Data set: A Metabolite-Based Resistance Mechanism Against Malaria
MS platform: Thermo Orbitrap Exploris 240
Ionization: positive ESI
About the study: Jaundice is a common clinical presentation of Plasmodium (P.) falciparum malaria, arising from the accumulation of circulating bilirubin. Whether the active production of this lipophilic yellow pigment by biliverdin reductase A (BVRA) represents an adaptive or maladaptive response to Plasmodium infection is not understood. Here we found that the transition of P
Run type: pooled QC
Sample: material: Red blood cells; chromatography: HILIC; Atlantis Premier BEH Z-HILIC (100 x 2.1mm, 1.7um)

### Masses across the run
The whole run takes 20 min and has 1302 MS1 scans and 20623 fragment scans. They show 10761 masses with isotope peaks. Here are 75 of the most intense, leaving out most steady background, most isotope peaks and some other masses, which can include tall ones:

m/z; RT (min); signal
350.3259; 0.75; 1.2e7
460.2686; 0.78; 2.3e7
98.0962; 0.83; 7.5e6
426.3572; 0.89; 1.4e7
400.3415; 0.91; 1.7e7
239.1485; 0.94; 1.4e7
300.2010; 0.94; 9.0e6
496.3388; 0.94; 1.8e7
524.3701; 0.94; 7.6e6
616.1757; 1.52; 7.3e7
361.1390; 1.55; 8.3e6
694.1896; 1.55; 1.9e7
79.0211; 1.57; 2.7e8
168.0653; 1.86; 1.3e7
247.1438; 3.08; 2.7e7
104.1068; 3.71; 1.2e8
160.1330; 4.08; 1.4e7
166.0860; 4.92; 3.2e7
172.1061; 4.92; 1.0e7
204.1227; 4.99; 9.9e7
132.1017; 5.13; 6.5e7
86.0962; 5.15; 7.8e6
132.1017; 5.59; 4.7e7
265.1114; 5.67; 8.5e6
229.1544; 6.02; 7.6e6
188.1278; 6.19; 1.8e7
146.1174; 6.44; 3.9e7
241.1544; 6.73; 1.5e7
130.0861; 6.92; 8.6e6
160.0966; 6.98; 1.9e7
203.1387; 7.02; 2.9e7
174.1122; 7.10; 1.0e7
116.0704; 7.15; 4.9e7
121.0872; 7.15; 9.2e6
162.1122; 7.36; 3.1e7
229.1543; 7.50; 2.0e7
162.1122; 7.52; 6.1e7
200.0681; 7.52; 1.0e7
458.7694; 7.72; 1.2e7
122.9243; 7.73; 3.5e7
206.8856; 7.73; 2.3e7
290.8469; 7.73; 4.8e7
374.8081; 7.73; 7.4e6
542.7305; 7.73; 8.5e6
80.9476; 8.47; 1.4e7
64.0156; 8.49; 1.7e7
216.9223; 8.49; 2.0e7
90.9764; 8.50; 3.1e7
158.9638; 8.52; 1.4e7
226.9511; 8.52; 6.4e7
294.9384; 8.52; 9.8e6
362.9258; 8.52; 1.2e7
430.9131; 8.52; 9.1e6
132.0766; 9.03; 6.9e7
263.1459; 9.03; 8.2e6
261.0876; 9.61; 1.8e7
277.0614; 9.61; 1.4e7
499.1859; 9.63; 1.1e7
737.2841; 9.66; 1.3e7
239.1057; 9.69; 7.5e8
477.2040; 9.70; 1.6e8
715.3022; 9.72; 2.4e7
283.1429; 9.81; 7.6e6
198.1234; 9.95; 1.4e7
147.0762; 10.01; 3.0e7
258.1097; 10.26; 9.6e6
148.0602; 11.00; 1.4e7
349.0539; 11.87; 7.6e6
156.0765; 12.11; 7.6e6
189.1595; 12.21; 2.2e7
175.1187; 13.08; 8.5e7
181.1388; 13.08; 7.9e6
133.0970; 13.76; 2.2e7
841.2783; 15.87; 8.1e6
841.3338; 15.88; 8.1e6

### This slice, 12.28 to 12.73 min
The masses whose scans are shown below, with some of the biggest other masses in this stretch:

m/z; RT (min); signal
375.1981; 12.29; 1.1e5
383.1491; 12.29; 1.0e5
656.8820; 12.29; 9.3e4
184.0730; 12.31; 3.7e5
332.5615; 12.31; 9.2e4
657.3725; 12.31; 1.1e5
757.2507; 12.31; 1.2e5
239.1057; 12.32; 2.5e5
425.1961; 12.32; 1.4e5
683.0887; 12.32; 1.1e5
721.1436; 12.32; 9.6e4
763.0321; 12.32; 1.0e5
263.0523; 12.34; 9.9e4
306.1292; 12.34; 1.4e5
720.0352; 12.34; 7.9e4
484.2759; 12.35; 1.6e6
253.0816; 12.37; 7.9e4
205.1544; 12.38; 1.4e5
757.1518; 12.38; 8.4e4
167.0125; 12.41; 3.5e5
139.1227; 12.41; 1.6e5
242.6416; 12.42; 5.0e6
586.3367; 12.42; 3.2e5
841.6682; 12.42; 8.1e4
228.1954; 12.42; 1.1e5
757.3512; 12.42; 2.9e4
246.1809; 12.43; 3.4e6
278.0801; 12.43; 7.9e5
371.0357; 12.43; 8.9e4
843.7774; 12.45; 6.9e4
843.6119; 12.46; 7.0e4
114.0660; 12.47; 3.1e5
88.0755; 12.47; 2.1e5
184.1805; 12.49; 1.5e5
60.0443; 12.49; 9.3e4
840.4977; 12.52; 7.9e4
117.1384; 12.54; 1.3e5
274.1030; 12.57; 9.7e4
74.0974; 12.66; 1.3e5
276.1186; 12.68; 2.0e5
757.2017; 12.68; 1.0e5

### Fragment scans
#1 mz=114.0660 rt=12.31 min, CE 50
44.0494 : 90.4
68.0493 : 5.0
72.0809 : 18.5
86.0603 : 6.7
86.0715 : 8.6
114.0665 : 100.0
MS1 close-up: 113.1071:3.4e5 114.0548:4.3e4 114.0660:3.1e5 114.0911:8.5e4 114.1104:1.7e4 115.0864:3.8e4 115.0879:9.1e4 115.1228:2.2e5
[M+H]+ of C4H7N3O, probably Creatinine, CN1CC(=O)NC1=N. Class: Carboxylic acids and derivatives.
Possible structures for C4H7N3O [M+H]+ (probability):
  0.87 Creatinine, CN1CC(=O)NC1=N
  0.13 other
Peaks:
  44.0494: C2H6N+ (C2H2N2O lost)
  86.0715: C3H8N3+ (CO lost)
  114.0665: C4H8N3O+ precursor

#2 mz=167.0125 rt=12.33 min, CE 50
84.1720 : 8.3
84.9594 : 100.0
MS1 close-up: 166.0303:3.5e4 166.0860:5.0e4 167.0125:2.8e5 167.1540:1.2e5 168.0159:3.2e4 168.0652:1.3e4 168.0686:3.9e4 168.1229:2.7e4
Reads as inorganic or metal-containing ion. A better scan would help confirm this.

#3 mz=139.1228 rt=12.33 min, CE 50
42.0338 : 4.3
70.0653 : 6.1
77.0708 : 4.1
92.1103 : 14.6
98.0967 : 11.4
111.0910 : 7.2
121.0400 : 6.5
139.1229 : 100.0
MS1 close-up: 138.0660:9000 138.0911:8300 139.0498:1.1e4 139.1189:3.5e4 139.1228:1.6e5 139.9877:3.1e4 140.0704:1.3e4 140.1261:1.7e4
Ion formula C8H15N2+; adduct and structure open.
Peaks:
  42.0338: C2H4N+ (C6H11N lost)
  70.0653: C4H8N+ (C4H7N lost)
  98.0967: C6H12N+ (C2H3N lost)
  111.0910: C6H11N2+ (C2H4 lost)
  139.1229: C8H15N2+ precursor

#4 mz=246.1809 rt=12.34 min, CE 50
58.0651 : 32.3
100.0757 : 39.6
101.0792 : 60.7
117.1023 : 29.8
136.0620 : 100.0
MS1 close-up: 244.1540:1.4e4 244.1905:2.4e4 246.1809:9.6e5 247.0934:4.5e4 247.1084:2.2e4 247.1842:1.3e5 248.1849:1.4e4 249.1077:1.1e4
Ion formula C11H24N3O3+; adduct and structure open. A better scan would help confirm this. Some main peaks are unassigned, so the spectrum may be mixed.

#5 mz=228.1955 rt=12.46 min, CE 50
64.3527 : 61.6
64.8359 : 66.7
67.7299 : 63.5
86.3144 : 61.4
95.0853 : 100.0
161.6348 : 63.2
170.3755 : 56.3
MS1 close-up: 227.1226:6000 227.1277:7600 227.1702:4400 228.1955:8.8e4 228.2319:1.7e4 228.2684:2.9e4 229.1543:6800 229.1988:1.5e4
Ion formula C13H26NO2+; adduct and structure open. A better scan would help confirm this. Some main peaks are unassigned, so the spectrum may be mixed.

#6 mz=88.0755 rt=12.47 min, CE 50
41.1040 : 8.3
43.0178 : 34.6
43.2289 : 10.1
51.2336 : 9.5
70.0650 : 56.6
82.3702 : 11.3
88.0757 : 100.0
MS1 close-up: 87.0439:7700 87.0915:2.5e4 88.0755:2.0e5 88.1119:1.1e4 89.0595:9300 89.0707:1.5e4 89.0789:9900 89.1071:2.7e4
Ion C4H10NO+, likely [M+H]+ of C4H9NO; structure open.
Possible structures for C4H9NO [M+H]+ (probability):
  0.24 Dimethylacetamide, CC(=O)N(C)C
  0.07 3-aminobutan-2-one, CC(=O)C(C)N
  0.04 pyrrolidin-3-ol, OC1CCNC1
  0.03 2-(1-Aziridinyl)ethanol, OCCN1CC1
  0.62 other
Peaks:
  43.0178: C2H3O+ (C2H7N lost)
  70.0650: C4H8N+ (H2O lost)
  88.0757: C4H10NO+ precursor

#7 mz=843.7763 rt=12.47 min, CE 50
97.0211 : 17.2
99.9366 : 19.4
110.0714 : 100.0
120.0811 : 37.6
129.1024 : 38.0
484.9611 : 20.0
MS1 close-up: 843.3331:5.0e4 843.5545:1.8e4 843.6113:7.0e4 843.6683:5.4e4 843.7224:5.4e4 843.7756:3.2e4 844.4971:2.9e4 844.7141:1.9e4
Fragments with one fitting formula: 129.1024 C6H13N2O+, 120.0811 C8H10N+, 110.0714 C5H8N3+. Often a marker: 120.0811 (phenylalanine immonium), 110.0714 (histidine immonium); isomers are possible. The spectrum may be mixed.

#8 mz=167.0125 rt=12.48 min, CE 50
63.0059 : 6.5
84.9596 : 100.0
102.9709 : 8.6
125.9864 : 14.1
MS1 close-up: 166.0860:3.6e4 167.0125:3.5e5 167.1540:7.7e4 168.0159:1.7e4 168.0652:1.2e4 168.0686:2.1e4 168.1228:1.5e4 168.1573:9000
Reads as inorganic or metal-containing ion.

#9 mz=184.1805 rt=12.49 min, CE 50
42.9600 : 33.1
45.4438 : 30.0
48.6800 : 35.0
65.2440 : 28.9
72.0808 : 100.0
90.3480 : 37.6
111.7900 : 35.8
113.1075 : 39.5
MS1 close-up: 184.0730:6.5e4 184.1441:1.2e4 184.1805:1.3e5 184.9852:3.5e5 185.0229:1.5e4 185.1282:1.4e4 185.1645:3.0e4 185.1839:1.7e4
Ion formula probably C10H22N3+. Some main peaks are unassigned, so the spectrum may be mixed.

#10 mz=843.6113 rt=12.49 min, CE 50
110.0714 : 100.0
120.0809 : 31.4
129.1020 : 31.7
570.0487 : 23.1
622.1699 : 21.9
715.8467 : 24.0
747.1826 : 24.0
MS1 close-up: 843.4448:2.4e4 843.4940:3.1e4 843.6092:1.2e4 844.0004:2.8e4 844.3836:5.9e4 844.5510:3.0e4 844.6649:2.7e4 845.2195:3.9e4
Fragments with one fitting formula: 129.1020 C6H13N2O+, 120.0809 C8H10N+, 110.0714 C5H8N3+. Often a marker: 120.0809 (phenylalanine immonium), 110.0714 (histidine immonium); isomers are possible. The spectrum may be mixed.

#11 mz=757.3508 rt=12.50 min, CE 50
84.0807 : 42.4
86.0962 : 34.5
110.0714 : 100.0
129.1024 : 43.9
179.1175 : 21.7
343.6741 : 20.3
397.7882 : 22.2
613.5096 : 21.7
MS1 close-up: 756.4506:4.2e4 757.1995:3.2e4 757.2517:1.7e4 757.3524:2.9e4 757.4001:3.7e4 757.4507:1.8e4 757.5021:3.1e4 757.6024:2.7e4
Fragments with one fitting formula: 129.1024 C6H13N2O+, 110.0714 C5H8N3+, 86.0962 C5H12N+, 84.0807 C5H10N+. Often a marker: 110.0714 (histidine immonium), 86.0962 (leucine or isoleucine immonium), 84.0807 (lysine or pipecolate immonium); isomers are possible. The spectrum may be mixed.

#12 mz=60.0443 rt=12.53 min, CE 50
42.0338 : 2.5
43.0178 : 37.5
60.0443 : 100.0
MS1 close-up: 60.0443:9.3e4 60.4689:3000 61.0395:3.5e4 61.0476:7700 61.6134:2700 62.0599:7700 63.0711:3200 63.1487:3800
Ion formula C2H6NO+; adduct and structure open. Class: Carboximidic acids and derivatives.
Peaks:
  42.0338: C2H4N+ (H2O lost)
  43.0178: C2H3O+ (NH3 lost)
  60.0443: C2H6NO+ precursor

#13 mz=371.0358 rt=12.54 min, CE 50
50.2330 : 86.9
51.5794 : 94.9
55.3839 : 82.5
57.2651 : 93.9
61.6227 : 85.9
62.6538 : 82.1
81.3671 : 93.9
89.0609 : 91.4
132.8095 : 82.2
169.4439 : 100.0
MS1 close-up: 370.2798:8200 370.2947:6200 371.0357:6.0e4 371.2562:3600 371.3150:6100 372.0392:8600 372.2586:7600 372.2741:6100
Ion formula C10H13N4NaO8P+; adduct and structure open. A better scan would help confirm this. Some main peaks are unassigned, so the spectrum may be mixed.

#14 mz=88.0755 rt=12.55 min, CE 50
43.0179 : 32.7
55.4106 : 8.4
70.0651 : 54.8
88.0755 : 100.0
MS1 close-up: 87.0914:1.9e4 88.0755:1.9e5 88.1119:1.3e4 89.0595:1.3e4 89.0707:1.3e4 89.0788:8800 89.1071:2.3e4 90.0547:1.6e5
Ion C4H10NO+, likely [M+H]+ of C4H9NO; structure open.
Possible structures for C4H9NO [M+H]+ (probability):
  0.24 Dimethylacetamide, CC(=O)N(C)C
  0.07 3-aminobutan-2-one, CC(=O)C(C)N
  0.04 pyrrolidin-3-ol, OC1CCNC1
  0.03 2-(1-Aziridinyl)ethanol, OCCN1CC1
  0.62 other
Peaks:
  43.0179: C2H3O+ (C2H7N lost)
  70.0651: C4H8N+ (H2O lost)
  88.0755: C4H10NO+ precursor

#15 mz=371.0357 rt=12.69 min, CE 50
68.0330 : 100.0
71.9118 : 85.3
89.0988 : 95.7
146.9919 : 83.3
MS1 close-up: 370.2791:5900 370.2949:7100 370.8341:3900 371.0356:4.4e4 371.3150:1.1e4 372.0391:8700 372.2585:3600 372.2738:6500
Ion formula C10H13N4NaO8P+; adduct and structure open. Another ion of the same compound would help confirm this.

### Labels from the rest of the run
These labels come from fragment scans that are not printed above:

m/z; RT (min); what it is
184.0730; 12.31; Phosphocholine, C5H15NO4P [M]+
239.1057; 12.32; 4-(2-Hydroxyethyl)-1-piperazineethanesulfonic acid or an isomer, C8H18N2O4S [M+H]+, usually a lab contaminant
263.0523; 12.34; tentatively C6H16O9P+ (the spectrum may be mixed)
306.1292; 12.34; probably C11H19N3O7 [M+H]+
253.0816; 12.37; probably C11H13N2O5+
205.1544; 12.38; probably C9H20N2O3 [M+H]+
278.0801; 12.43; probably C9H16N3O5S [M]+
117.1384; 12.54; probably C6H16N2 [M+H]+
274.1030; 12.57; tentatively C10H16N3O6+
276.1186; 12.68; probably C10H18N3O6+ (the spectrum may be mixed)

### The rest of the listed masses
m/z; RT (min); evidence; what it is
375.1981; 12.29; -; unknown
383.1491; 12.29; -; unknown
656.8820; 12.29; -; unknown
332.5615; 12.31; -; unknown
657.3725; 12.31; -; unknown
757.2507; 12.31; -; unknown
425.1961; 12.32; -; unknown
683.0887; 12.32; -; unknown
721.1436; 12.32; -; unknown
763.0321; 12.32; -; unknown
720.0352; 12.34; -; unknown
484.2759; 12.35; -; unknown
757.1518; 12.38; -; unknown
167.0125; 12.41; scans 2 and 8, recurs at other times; probably an inorganic or metal-containing ion (perhaps background, or a peak's tail)
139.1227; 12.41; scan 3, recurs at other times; C8H15N2+ (perhaps background, or a peak's tail)
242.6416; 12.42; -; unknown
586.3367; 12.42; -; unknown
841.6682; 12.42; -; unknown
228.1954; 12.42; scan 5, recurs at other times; probably C13H26NO2+ (the spectrum may be mixed) (perhaps background, or a peak's tail)
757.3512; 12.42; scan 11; unknown
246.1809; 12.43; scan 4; probably C11H24N3O3+ (the spectrum may be mixed)
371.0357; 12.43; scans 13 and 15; probably C10H13N4NaO8P+ (the spectrum may be mixed)
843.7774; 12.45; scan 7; unknown
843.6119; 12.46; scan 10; unknown
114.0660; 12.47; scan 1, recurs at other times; likely Creatinine, C4H7N3O [M+H]+ (perhaps background, or a peak's tail)
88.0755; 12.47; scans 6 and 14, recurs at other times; probably C4H9NO [M+H]+ (perhaps background, or a peak's tail)
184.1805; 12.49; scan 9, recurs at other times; tentatively C10H22N3+ (the spectrum may be mixed) (perhaps background, or a peak's tail)
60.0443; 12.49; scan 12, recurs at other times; C2H6NO+ (perhaps background, or a peak's tail)
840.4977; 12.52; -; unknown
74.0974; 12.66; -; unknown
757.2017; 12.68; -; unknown